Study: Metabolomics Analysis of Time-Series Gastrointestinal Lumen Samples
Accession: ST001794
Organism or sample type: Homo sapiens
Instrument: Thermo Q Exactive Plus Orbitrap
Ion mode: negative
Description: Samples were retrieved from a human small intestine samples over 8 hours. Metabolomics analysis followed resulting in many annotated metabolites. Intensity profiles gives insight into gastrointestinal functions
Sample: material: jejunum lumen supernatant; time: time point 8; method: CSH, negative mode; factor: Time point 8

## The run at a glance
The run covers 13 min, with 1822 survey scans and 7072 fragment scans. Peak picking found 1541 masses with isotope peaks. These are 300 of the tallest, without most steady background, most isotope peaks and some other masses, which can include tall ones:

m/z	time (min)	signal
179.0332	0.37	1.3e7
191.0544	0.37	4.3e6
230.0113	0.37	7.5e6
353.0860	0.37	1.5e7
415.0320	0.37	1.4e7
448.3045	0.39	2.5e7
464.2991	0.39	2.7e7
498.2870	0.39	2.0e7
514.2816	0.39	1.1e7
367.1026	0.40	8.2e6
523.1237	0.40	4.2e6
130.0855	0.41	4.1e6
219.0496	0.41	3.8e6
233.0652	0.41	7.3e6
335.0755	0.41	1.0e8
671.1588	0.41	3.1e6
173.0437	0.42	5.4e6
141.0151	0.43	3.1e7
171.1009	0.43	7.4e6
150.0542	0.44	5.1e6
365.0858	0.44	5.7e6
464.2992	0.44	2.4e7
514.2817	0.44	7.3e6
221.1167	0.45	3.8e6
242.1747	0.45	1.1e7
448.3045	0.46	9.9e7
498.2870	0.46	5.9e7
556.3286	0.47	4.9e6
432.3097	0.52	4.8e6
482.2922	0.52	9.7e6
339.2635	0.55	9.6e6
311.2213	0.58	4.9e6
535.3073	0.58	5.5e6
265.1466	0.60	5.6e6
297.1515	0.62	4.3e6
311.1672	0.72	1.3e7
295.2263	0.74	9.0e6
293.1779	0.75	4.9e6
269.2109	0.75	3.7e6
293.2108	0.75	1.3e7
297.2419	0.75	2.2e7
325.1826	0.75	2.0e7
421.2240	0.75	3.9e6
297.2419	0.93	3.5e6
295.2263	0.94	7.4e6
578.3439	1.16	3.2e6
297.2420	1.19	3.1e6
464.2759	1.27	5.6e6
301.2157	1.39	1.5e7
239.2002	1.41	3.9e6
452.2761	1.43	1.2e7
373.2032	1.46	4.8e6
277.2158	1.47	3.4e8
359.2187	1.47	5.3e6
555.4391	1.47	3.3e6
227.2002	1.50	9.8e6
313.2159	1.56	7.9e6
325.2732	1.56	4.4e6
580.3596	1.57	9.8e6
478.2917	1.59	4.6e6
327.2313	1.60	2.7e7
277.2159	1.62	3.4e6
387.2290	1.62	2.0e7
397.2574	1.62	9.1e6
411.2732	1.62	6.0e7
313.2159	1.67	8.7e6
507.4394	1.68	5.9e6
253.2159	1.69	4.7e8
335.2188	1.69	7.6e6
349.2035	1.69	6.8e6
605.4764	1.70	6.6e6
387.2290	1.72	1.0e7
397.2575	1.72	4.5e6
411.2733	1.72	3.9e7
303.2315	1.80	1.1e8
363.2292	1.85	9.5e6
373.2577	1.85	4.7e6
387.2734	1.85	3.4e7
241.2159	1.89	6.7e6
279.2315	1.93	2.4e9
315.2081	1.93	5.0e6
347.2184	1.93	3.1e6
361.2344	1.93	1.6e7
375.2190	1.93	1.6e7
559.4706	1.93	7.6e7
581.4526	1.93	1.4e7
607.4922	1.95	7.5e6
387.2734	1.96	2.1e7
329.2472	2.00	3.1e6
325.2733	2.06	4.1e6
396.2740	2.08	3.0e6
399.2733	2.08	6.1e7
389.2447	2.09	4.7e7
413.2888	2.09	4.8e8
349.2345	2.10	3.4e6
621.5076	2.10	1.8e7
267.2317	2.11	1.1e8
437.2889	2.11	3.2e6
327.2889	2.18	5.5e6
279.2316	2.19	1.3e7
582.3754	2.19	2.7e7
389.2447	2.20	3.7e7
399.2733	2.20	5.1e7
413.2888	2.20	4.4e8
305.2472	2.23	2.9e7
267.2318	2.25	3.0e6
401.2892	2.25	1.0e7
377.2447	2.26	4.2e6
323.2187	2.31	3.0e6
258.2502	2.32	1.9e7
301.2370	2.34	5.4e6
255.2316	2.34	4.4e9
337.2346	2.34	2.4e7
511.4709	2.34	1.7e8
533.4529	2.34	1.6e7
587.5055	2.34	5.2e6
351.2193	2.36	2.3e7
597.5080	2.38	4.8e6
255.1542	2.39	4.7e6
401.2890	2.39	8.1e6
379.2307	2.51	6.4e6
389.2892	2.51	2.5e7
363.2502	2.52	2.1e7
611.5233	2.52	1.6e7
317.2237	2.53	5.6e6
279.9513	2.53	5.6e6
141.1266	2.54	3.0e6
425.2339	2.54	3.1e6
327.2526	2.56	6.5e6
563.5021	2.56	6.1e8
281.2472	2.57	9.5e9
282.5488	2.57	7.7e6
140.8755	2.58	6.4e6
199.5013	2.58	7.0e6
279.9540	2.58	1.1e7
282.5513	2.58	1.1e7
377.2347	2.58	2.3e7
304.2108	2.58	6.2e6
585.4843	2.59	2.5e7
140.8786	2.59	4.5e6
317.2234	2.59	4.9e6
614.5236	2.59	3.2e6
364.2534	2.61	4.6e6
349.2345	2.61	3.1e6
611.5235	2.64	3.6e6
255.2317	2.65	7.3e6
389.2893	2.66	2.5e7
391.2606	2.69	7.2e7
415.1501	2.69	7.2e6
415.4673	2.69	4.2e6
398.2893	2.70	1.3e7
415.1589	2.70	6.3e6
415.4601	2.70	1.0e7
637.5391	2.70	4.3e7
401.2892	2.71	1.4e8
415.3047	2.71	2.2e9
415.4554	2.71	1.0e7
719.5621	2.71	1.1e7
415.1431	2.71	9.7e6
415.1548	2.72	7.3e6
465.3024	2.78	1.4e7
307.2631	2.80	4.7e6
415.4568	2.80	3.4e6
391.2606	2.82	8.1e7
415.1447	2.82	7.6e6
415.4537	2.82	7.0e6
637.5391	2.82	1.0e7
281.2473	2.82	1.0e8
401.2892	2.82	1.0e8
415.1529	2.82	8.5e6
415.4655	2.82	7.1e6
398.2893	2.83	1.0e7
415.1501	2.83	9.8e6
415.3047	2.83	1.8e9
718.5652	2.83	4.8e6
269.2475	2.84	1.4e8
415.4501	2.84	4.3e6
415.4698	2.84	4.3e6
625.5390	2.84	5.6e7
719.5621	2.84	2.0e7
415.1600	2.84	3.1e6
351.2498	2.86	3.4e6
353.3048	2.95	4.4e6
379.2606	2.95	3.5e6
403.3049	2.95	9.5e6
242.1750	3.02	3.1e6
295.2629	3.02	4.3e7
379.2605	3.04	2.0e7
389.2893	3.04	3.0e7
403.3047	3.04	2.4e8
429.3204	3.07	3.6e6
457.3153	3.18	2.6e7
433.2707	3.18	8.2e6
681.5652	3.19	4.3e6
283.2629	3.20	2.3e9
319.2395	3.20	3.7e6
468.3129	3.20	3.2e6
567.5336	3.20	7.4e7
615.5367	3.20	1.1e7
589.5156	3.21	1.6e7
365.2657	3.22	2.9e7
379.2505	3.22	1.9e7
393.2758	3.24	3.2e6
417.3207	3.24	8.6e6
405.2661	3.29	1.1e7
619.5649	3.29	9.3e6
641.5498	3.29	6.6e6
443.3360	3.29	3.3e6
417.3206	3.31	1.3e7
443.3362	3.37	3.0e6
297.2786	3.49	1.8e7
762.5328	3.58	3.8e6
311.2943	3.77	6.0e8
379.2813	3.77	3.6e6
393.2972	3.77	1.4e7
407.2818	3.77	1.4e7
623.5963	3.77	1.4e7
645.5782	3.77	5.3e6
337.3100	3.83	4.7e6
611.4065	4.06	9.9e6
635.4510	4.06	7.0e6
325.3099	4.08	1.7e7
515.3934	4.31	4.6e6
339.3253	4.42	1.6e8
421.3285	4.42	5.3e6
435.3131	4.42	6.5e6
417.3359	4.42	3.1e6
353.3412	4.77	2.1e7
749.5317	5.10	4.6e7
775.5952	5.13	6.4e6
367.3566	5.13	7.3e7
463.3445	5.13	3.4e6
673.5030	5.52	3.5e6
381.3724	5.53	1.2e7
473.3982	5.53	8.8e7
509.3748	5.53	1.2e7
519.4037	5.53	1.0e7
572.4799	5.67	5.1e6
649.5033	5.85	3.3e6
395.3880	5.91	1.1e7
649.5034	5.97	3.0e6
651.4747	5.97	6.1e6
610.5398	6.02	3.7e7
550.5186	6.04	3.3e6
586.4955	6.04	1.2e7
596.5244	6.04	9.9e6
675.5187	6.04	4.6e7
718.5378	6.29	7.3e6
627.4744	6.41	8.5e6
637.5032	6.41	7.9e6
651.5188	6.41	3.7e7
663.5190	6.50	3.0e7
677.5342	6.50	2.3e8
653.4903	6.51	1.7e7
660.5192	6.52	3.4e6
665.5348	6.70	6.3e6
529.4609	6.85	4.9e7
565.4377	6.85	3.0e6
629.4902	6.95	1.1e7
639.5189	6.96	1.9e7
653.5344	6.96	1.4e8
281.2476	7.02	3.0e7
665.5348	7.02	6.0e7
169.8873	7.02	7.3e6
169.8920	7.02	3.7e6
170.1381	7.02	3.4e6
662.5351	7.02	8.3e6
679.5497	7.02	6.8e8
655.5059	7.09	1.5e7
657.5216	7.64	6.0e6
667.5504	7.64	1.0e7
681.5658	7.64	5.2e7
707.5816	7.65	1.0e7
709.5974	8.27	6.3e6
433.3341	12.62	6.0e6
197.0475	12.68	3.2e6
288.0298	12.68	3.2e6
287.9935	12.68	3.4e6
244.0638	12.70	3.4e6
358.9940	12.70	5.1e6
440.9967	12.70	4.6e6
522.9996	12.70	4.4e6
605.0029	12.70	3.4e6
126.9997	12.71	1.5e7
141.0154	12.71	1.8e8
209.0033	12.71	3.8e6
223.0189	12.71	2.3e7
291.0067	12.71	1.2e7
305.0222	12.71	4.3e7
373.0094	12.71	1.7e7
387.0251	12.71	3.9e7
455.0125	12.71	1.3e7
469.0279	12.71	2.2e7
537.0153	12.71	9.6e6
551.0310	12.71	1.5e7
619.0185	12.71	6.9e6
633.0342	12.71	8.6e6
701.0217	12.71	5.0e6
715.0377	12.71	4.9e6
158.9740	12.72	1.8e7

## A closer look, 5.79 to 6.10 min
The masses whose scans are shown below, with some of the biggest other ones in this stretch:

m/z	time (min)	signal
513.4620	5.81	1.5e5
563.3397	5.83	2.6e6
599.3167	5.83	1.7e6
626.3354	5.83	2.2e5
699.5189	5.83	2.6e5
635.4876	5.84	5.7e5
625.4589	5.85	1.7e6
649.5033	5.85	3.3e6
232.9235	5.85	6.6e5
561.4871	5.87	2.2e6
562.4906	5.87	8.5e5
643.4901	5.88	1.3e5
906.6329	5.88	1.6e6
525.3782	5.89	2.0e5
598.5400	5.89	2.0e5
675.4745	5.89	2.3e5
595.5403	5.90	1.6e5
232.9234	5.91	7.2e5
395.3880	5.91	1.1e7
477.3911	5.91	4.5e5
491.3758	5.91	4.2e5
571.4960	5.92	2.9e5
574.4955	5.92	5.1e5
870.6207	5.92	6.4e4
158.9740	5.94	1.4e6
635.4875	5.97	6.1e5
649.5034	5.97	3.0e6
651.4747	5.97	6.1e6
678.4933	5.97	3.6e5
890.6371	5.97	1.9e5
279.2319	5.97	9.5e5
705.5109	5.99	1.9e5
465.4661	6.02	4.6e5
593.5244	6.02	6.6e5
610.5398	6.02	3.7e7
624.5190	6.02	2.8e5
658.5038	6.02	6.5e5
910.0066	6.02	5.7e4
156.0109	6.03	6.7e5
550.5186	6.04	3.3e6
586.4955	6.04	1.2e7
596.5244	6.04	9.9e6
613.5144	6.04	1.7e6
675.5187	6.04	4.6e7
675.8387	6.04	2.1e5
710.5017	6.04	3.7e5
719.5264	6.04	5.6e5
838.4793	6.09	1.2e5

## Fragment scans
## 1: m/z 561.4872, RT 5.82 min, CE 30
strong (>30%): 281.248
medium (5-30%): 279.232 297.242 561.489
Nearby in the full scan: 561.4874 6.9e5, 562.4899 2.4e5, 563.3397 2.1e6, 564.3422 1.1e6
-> The ion is C36H65O4-. Confidence 1.00. Likely class: Fatty Acyls.
Assigned peaks: 561.489 = C36H65O4- precursor; 297.242 = C18H33O3-; 281.248 = C18H33O2-; 279.232 = C18H31O2-

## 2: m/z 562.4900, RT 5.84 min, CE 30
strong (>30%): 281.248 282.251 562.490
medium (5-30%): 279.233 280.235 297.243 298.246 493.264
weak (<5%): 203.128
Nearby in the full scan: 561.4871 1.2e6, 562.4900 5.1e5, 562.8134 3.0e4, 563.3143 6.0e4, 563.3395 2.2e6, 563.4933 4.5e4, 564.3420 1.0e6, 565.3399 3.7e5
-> The ion is C36H65O4-. The selected precursor is its M+1 isotope peak.

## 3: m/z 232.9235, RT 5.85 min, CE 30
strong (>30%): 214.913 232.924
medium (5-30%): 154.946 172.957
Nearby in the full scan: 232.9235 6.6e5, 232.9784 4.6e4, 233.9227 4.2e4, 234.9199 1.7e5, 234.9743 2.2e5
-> Likely inorganic or metal-containing ion. Confidence 0.80.

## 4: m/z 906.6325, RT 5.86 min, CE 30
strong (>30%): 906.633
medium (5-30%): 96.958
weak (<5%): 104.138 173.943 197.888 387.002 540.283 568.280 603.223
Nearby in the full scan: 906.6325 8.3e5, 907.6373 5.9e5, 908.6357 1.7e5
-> Likely formula C48H93NO12S ([M-H]-, ion C48H92NO12S-). Confidence 0.95. Likely class: Sphingolipids.
Assigned peaks: 906.633 = C48H92NO12S- precursor; 568.280 = C25H46NO11S-; 540.283 = C24H46NO10S-; 96.958 = HO4S-

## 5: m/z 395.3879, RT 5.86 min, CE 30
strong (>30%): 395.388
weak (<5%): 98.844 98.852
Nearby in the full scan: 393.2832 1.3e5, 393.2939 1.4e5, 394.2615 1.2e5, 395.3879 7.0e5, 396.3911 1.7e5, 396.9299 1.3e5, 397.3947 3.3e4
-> Tentative composition C26H51O2-. This scan alone may not settle the call.

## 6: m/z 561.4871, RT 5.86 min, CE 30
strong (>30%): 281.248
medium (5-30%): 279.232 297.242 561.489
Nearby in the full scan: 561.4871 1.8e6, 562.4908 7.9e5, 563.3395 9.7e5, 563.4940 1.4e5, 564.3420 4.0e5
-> The ion is C36H65O4-. Confidence 1.00. Likely class: Fatty Acyls.
Assigned peaks: 561.489 = C36H65O4- precursor; 297.242 = C18H33O3-; 281.248 = C18H33O2-; 279.232 = C18H31O2-

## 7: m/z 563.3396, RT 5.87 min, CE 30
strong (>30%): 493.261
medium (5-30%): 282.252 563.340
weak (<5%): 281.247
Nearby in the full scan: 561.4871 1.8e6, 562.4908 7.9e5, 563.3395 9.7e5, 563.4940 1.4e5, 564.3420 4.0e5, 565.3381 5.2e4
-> Unknown.

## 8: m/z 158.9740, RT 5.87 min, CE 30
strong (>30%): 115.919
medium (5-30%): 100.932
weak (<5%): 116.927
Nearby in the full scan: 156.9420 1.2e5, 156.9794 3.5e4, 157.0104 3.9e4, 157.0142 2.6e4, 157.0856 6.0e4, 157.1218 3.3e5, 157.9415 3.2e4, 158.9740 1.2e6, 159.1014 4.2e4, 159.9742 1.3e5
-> Likely inorganic or metal-containing ion. Confidence 0.80.

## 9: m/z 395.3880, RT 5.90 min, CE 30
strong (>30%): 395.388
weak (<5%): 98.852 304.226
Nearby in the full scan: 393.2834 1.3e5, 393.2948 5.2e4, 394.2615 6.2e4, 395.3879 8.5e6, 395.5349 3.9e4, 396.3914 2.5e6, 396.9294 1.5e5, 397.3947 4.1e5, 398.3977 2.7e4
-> Tentative composition C26H51O2-.

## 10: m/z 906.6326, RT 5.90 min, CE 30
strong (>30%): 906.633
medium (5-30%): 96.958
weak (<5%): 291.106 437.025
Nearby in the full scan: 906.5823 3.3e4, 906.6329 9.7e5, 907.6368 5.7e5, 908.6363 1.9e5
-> Likely formula C48H93NO12S ([M-H]-, ion C48H92NO12S-). Confidence 0.82. Likely class: Sphingolipids.
Assigned peaks: 906.633 = C48H92NO12S- precursor; 96.958 = HO4S-

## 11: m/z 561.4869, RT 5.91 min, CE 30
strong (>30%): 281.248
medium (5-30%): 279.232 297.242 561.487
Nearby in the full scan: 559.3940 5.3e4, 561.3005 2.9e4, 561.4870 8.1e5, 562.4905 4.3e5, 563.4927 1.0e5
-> The ion is C36H65O4-. Confidence 1.00. Likely class: Fatty Acyls.
Assigned peaks: 561.487 = C36H65O4- precursor; 297.242 = C18H33O3-; 281.248 = C18H33O2-; 279.232 = C18H31O2-

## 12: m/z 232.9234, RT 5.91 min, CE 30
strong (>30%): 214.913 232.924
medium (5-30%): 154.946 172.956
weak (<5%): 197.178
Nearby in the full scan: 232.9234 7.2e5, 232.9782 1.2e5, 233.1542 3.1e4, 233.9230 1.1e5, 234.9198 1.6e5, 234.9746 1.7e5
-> Likely inorganic or metal-containing ion. Confidence 0.80.

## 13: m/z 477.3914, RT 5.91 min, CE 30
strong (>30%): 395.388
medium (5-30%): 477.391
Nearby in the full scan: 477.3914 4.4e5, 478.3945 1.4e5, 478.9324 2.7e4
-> Tentative composition C30H53O4-. Confidence 0.54.
Chance of each structure for C29H52O2 [M+HCOO]-: 5-Tricosyl-1,3-benzenediol, CCCCCCCCCCCCCCCCCCCCCCCc1cc(O)cc(O)c1 (0.26); other (0.74)
Assigned peaks: 477.391 = C30H53O4- precursor; 395.388 = C26H51O2- loss of C4H2O2

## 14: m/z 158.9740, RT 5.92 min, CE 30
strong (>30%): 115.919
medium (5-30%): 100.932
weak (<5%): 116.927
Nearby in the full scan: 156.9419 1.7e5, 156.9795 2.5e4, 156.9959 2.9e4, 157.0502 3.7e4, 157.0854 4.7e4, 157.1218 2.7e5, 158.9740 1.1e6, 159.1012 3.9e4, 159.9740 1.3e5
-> Likely inorganic or metal-containing ion. Confidence 0.80.

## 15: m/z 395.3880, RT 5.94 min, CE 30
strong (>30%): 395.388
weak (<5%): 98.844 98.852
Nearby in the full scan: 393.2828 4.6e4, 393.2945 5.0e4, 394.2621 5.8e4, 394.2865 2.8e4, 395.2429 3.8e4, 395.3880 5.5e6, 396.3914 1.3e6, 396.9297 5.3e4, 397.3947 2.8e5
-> Tentative composition C26H51O2-. This scan alone may not settle the call.

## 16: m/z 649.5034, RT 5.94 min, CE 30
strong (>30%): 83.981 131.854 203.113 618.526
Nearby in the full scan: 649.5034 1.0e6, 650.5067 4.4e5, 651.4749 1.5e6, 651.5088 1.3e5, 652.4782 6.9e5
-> Likely inorganic or metal-containing ion. Confidence 0.65.

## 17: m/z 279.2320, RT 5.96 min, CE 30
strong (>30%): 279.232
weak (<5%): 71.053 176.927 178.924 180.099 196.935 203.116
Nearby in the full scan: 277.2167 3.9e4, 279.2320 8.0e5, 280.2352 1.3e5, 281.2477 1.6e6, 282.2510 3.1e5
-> Likely inorganic or metal-containing ion. Confidence 0.80.

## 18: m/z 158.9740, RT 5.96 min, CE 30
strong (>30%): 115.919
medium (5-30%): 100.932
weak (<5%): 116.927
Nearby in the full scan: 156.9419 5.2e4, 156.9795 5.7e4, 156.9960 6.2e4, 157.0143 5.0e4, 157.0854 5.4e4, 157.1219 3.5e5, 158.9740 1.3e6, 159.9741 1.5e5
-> Likely inorganic or metal-containing ion. Confidence 0.80.

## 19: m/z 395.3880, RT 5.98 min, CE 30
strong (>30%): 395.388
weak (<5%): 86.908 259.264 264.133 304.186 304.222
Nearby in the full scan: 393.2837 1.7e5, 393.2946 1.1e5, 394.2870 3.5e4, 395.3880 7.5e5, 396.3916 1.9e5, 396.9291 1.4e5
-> Tentative composition C26H51O2-.

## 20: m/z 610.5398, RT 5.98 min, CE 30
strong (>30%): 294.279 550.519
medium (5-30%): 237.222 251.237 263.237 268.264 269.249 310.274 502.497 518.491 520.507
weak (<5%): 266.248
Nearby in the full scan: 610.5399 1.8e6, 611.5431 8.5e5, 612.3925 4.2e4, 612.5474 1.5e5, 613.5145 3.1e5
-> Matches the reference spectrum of Cer 35:1;O2: C35H69NO3, ion [M+CH3COO]-. Belongs to ceramide.
Assigned peaks: 550.519 = C35H68NO3- loss of C2H4O2; 518.491 = C34H64NO2- loss of C3H8O3; 294.279 = C19H36NO-; 269.249 = C17H33O2-; 263.237 = C18H31O-; 251.237 = C17H31O-; 237.222 = C16H29O-

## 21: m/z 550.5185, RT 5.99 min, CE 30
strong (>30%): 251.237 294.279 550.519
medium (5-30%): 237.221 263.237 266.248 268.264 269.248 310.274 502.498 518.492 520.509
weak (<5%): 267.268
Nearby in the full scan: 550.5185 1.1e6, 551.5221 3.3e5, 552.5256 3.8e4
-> Comes out with scan 20, and together they fit one molecule, C35H69NO3, as [M+CH3COO]- there and [M-H]- here. Cer 35:1;O2, C35H69NO3, [M-H]- (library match). Only the total of carbons and double bonds is known. (ceramide).
Assigned peaks: 550.519 = C35H68NO3- precursor; 520.509 = C34H66NO2- loss of CH2O; 518.492 = C34H64NO2- loss of CH4O; 502.498 = C34H64NO- loss of CH4O2; 310.274 = C19H36NO2-; 294.279 = C19H36NO-; 269.248 = C17H33O2-; 268.264 = C17H34NO-; 263.237 = C18H31O-; 251.237 = C17H31O-; 237.221 = C16H29O-

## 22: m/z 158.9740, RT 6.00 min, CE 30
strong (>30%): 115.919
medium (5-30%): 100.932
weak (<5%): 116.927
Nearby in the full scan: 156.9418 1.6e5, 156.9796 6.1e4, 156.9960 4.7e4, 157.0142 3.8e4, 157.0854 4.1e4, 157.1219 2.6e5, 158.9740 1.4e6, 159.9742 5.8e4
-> Likely inorganic or metal-containing ion. Confidence 0.80.

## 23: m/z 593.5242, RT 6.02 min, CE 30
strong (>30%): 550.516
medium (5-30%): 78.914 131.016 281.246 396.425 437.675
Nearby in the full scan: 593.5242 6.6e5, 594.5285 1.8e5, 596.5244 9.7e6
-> Neutral losses: HNCO to 550.516. Tentative formulas, best first: C36H69N2O4-, score 0.19.

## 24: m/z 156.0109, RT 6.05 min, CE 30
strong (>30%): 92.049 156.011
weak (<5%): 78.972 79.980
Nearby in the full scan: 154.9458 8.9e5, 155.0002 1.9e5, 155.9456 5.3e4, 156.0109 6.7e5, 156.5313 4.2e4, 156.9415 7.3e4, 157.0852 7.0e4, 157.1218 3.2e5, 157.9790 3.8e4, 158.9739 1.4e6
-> Tentative formulas, best first: C6H6NO2S-, score 0.66. Top candidate: [M-H]- of C6H7NO2S.

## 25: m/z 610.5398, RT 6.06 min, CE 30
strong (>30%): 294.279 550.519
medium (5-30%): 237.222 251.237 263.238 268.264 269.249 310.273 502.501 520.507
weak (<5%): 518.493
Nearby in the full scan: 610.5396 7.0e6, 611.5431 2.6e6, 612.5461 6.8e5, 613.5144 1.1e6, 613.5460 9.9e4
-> [M+CH3COO]- of Cer 35:1;O2, C35H69NO3; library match, given at the level the spectrum supports. Belongs to ceramide.
Assigned peaks: 550.519 = C35H68NO3- loss of C2H4O2; 518.493 = C34H64NO2- loss of C3H8O3; 294.279 = C19H36NO-; 269.249 = C17H33O2-; 263.238 = C18H31O-; 251.237 = C17H31O-; 237.222 = C16H29O-

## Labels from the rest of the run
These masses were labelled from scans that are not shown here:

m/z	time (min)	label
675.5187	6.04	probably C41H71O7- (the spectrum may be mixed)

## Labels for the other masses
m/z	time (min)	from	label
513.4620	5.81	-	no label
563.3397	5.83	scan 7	no label
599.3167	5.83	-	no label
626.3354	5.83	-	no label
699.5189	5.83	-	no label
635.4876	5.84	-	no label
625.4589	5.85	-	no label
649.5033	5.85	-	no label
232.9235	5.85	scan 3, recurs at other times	probably an inorganic or metal-containing ion (perhaps background, or a peak's tail)
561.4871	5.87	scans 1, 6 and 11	C36H65O4-
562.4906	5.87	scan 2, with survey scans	probably an isotope peak of 561.4871
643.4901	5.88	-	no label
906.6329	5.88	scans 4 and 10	probably C48H93NO12S [M-H]-
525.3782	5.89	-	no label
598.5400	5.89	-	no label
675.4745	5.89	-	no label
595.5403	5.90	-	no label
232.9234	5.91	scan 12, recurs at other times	probably an inorganic or metal-containing ion (perhaps background, or a peak's tail)
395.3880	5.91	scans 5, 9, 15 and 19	tentatively C26H51O2-
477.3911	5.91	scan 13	tentatively C30H53O4-
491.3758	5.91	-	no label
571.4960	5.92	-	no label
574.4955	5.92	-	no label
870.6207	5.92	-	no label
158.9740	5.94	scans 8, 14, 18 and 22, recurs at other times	probably an inorganic or metal-containing ion (perhaps background, or a peak's tail)
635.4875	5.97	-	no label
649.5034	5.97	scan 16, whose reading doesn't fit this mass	no label
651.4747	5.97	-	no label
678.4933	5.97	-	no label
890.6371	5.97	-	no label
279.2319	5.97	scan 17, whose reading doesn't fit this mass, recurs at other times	no label (perhaps background, or a peak's tail)
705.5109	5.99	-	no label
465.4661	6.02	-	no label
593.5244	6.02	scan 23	no label
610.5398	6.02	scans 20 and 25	putatively Cer 35:1;O2, C35H69NO3 [M+CH3COO]-
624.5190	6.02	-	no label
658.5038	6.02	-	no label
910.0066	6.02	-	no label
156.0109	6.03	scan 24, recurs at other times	no label (perhaps background, or a peak's tail)
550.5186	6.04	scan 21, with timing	probably [M-H]- of the molecule that gives 610.5398 (putatively Cer 35:1;O2)
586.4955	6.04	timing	probably [M+Cl]- of the molecule that gives 610.5398 (putatively Cer 35:1;O2)
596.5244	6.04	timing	probably [M+HCOO]- of the molecule that gives 610.5398 (putatively Cer 35:1;O2)
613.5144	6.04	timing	probably [M+NO3]- of the molecule that gives 610.5398 (putatively Cer 35:1;O2)
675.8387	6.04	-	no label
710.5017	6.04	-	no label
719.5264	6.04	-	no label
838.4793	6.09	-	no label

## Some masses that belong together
- At 6.02 min, 5 masses probably come from one molecule, putatively Cer 35:1;O2 (C35H69NO3): 610.5398 [M+CH3COO]-, 550.5186 [M-H]-, 596.5244 [M+HCOO]-, 586.4955 [M+Cl]- and 613.5144 [M+NO3]-.